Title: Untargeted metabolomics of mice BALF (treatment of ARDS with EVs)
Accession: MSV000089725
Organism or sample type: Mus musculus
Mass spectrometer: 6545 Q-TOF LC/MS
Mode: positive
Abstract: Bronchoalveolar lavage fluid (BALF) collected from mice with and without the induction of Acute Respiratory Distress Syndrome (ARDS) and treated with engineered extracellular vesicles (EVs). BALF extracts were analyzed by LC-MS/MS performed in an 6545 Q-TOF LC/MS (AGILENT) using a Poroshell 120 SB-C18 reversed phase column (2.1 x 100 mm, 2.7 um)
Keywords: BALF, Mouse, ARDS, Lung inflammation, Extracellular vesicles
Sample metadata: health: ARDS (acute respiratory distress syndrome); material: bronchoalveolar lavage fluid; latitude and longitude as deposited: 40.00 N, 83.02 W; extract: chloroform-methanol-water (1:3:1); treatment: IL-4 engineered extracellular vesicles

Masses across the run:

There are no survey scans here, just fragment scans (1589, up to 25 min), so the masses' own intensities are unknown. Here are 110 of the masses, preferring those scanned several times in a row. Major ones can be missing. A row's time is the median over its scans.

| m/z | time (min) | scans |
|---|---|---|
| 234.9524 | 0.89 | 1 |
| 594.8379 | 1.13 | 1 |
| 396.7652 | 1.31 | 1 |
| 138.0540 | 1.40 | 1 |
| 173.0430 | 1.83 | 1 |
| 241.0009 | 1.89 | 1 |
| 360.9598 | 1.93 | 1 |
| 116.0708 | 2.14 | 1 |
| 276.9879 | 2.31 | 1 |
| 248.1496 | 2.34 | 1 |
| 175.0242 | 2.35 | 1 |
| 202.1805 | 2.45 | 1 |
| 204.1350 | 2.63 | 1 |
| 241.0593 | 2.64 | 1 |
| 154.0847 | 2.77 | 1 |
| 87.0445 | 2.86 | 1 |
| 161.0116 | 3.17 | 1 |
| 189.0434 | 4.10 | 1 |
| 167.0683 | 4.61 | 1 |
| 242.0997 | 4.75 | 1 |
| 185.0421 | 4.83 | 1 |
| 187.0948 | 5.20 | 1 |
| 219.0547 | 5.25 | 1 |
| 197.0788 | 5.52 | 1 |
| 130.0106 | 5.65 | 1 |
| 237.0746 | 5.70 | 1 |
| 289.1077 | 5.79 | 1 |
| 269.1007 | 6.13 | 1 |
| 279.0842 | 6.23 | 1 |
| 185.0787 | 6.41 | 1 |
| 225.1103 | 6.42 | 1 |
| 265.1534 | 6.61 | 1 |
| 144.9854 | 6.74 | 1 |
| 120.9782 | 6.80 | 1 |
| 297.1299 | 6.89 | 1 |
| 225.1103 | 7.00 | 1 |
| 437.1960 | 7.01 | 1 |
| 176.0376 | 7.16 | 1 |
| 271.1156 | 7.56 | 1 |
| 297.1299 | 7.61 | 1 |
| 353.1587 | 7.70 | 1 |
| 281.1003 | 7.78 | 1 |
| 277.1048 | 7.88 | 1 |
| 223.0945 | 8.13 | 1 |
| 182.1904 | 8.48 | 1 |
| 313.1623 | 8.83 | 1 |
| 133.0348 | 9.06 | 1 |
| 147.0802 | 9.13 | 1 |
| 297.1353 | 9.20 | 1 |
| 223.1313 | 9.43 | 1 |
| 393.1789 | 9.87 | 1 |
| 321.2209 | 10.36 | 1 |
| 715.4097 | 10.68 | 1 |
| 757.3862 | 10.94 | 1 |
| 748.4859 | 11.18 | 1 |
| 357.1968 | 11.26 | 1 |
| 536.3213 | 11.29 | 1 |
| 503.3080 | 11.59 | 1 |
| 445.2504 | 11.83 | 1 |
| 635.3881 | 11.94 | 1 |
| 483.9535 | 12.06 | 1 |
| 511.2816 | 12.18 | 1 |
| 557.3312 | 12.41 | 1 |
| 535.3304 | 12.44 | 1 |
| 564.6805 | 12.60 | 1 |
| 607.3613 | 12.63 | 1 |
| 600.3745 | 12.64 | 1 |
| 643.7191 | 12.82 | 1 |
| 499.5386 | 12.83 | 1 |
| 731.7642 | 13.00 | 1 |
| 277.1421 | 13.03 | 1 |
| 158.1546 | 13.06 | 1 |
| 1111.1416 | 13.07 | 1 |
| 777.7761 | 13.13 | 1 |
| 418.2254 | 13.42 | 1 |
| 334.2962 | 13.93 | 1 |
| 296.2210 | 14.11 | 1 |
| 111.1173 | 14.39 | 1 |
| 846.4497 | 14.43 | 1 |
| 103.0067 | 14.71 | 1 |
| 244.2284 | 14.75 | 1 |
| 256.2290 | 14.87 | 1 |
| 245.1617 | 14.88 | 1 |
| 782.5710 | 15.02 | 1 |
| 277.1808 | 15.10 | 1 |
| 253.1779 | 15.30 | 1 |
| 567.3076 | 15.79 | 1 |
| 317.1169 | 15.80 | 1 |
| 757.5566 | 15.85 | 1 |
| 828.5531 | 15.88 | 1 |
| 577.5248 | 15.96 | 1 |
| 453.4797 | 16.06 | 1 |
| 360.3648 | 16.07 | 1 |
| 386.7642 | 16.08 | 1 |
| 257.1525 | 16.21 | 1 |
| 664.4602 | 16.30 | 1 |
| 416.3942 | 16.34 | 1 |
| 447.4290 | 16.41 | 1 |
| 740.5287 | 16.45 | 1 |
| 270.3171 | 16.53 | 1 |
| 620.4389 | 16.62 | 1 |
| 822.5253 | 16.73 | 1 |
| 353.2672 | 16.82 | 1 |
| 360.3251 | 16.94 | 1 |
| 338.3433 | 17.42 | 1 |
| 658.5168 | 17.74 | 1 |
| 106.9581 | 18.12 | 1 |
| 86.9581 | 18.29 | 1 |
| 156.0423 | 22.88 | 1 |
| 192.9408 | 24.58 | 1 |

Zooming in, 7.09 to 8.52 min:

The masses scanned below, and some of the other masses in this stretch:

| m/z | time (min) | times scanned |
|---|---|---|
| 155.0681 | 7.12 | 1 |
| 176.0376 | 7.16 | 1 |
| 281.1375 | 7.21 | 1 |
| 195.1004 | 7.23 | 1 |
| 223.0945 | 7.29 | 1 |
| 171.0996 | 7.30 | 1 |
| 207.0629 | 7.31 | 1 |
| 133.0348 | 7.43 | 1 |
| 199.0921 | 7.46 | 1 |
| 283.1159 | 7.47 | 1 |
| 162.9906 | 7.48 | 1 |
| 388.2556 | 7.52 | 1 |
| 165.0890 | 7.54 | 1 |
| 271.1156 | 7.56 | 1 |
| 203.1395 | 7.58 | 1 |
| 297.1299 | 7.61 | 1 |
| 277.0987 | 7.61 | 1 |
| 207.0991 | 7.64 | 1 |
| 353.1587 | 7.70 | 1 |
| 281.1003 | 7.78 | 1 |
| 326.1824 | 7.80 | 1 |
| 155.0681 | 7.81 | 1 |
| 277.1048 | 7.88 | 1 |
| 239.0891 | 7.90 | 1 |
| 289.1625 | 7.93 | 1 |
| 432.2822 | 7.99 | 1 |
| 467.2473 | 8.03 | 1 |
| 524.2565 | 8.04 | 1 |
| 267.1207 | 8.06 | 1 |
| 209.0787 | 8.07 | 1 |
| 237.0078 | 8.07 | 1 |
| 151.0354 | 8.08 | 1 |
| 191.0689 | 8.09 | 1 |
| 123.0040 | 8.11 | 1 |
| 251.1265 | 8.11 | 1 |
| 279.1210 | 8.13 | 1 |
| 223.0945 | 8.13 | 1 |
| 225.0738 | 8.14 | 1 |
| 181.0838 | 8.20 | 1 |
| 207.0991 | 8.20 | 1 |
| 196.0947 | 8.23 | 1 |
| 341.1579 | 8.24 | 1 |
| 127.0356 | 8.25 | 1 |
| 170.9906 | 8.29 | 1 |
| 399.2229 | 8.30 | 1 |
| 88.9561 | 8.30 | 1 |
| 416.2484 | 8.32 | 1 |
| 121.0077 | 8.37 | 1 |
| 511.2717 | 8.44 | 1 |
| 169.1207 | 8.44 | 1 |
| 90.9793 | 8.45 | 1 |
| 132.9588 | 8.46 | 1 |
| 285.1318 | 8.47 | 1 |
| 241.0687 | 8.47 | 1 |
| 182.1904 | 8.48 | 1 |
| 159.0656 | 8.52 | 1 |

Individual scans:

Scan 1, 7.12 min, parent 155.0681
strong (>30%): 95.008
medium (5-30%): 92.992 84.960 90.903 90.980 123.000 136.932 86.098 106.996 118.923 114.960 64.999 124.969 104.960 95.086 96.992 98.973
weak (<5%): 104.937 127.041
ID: No annotation.

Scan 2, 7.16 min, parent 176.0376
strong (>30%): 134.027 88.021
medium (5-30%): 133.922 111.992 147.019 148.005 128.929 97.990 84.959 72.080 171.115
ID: C6H10NO3S+; most likely C6H9NO3S as [M+H]+. No structure assigned.
Structure candidates for C6H9NO3S [M+H]+, most likely first:
0.36 CC(=O)N1CSCC1C(=O)O
0.06 N-Acetyl-thiaproline, CC(=O)N1CCSC1C(=O)O
0.03 2-acetamido-4-sulfanylidenebutanoic acid, CC(=O)NC(CC=S)C(=O)O
0.55 not listed
Peak assignments:
72.080 C4H10N+
88.021 C3H6NS+ loss of C3H4O3
134.027 C4H8NO2S+ loss of C2H2O
148.005 C4H6NO3S+ loss of C2H4

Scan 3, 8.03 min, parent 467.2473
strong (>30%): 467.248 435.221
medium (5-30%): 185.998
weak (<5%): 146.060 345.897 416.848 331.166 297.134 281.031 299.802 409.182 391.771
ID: Tentative composition C19H40NaO11+. Another ion of the same compound would help confirm this.
Peak assignments:
435.221 C18H36NaO10+ loss of CH4O
467.248 C19H40NaO11+ precursor

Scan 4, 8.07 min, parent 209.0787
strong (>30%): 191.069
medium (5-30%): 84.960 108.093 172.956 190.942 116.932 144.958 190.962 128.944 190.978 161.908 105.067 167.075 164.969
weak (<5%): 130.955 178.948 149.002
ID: Ranked ion formulas (unconfirmed): C9H14NaO4+ 0.12.

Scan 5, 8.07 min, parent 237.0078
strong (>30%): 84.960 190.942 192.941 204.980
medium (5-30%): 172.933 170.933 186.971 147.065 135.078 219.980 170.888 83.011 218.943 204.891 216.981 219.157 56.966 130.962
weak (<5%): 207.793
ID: Mass differences fit NH3 to 219.980, CH4O to 204.980.

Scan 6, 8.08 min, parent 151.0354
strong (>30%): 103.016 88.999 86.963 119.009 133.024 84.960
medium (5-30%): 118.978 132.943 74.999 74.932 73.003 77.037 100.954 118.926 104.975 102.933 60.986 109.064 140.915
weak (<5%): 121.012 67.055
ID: Mass differences fit H2O to 133.024, CH4O to 119.009.

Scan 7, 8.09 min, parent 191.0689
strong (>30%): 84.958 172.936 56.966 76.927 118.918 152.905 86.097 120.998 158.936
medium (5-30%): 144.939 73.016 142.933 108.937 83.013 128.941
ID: Unassigned.

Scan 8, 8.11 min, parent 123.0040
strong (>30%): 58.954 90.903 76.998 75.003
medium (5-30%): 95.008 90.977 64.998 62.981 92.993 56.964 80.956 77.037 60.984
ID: Likely inorganic or metal-containing ion. A better scan would help confirm this.

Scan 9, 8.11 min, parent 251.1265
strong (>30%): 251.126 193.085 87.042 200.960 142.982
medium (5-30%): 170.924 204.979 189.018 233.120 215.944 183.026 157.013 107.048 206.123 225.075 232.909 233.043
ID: Tentative composition C12H20NaO4+.

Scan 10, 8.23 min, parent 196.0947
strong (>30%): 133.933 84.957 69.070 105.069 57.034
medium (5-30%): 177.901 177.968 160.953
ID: Ion formula C8H15NNaO3+; adduct and structure open. Another ion of the same compound would help confirm this. Much of the strong signal is not assigned to this ion.

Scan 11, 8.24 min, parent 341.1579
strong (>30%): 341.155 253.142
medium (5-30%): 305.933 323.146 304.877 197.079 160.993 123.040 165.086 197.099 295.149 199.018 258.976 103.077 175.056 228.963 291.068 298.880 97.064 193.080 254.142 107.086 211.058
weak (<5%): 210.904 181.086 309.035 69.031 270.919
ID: Mass differences fit H2O to 323.146.

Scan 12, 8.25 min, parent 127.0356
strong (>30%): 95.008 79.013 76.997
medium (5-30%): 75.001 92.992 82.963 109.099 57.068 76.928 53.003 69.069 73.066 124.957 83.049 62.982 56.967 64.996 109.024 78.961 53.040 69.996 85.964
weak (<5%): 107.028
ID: Reads as magnesium adduct ion (MgC3H7N2O2+). A better scan would help confirm this.

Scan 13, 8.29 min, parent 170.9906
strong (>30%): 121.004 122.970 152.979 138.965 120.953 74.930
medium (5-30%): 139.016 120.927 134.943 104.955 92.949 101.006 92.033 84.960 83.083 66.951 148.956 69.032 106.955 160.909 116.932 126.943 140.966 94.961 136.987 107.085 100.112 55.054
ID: Likely inorganic or metal-containing ion.

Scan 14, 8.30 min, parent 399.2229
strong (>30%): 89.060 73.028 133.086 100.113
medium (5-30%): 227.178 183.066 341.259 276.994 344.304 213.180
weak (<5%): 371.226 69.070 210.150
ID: Tentatively O=C(O)CCOCCOCCOCCOCCOCCOCCOCCO (C17H34O10, [M+H]+).
Structure candidates for C17H34O10 [M+H]+, most likely first:
0.68 O=C(O)CCOCCOCCOCCOCCOCCOCCOCCO
0.32 not listed
Peak assignments:
69.070 C5H9+
73.028 C3H5O2+
89.060 C4H9O2+
133.086 C6H13O3+
183.066 C9H11O4+
371.226 C16H35O9+ loss of CO

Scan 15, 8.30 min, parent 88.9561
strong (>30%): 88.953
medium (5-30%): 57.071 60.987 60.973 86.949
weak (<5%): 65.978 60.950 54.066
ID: Likely inorganic or metal-containing ion.

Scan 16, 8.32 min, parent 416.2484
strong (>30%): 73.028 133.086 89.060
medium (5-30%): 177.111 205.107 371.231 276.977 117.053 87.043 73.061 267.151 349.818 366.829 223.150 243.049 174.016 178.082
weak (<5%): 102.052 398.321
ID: Comes out with scan 14, and the two masses fit one molecule, C17H34O10, as [M+H]+ there and [M+NH4]+ here. The ion is then C17H38NO10+.
Structure candidates for C17H34O10 [M+NH4]+, most likely first:
0.20 O=COCCOCCOCCOCCOCCOCCOCCOCCO (in silico)
0.80 not listed
Peak assignments:
73.028 C3H5O2+
89.060 C4H9O2+
133.086 C6H13O3+
177.111 C8H17O4+
205.107 C9H17O5+
371.231 C16H35O9+ loss of CH3NO

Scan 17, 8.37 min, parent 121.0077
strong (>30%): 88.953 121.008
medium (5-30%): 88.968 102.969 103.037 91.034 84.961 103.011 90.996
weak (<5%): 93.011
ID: Likely inorganic or metal-containing ion.

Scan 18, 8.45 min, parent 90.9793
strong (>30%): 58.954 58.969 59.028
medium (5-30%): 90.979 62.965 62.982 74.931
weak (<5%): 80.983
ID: Likely inorganic or metal-containing ion.

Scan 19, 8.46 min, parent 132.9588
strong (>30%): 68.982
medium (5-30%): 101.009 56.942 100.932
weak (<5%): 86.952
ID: Likely inorganic or metal-containing ion.

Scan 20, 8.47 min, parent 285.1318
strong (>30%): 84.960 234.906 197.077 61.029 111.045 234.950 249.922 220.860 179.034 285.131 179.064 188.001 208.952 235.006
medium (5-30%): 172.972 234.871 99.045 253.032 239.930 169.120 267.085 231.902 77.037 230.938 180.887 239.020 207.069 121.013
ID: Unknown.

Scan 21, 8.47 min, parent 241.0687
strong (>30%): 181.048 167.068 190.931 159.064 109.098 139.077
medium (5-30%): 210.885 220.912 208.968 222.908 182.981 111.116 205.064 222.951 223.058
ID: Tentatively triacetin, CC(=O)OCC(COC(C)=O)OC(C)=O or a related isomer (C9H14O6, [M+Na]+).

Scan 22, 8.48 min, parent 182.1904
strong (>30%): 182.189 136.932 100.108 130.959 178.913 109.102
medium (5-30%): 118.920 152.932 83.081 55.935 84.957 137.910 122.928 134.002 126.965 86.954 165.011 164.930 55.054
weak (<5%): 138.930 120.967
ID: Unknown.

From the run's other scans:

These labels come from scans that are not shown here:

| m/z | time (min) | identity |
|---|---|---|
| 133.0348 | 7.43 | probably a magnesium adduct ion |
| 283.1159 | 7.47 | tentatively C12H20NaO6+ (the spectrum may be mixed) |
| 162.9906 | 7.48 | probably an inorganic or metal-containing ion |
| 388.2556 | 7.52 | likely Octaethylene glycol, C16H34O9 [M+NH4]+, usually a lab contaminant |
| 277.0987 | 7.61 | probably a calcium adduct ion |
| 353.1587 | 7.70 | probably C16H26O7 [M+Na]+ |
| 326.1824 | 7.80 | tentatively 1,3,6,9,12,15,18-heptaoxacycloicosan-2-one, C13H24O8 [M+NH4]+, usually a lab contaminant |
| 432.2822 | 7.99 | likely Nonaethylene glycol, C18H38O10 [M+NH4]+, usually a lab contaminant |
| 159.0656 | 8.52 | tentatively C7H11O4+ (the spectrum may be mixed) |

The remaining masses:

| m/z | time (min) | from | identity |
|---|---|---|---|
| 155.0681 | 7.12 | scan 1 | unknown |
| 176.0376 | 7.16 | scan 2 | probably C6H9NO3S [M+H]+ |
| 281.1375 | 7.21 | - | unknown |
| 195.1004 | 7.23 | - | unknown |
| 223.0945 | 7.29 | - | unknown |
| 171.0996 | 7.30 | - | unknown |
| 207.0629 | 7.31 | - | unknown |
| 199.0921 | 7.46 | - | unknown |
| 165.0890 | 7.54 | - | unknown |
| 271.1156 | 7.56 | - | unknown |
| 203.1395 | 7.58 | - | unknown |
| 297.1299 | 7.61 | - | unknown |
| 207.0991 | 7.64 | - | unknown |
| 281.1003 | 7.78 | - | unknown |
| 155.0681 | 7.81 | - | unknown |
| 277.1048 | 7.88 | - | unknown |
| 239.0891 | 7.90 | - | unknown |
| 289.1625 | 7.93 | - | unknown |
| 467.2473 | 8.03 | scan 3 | tentatively C19H40NaO11+ |
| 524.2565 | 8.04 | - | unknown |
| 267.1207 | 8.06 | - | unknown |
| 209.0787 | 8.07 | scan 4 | unknown |
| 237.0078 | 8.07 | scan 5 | unknown |
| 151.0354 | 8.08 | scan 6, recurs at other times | unknown (perhaps background, or a peak's tail) |
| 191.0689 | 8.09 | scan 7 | unknown |
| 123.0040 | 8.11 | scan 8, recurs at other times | probably an inorganic or metal-containing ion (perhaps background, or a peak's tail) |
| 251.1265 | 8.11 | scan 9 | tentatively C12H20NaO4+ |
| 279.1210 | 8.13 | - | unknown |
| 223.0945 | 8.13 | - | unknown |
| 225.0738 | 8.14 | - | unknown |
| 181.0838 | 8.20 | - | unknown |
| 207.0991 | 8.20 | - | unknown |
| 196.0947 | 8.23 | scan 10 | probably C8H15NNaO3+ (the spectrum may be mixed) |
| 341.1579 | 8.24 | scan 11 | unknown |
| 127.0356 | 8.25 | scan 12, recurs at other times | probably a magnesium adduct ion (perhaps background, or a peak's tail) |
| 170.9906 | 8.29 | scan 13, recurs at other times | probably an inorganic or metal-containing ion (perhaps background, or a peak's tail) |
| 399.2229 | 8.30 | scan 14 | tentatively O=C(O)CCOCCOCCOCCOCCOCCOCCOCCO, C17H34O10 [M+H]+, usually a lab contaminant |
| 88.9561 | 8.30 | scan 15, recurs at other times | probably an inorganic or metal-containing ion (perhaps background, or a peak's tail) |
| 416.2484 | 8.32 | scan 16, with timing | probably [M+NH4]+ of the molecule that gives 399.2229 (tentatively O=C(O)CCOCCOCCOCCOCCOCCOCCOCCO), usually a lab contaminant |
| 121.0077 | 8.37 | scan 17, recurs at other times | probably an inorganic or metal-containing ion (perhaps background, or a peak's tail) |
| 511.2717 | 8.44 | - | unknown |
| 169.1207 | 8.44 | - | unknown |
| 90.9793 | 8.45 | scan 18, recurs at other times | probably an inorganic or metal-containing ion (perhaps background, or a peak's tail) |
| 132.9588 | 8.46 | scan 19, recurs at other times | probably an inorganic or metal-containing ion (perhaps background, or a peak's tail) |
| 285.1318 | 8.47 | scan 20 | unknown |
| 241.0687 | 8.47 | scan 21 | tentatively triacetin or an isomer, C9H14O6 [M+Na]+ |
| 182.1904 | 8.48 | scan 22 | unknown |

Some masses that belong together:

- At 8.30 min, 2 masses probably come from one molecule, tentatively O=C(O)CCOCCOCCOCCOCCOCCOCCOCCO (C17H34O10), usually a lab contaminant: 399.2229 [M+H]+ and 416.2484 [M+NH4]+.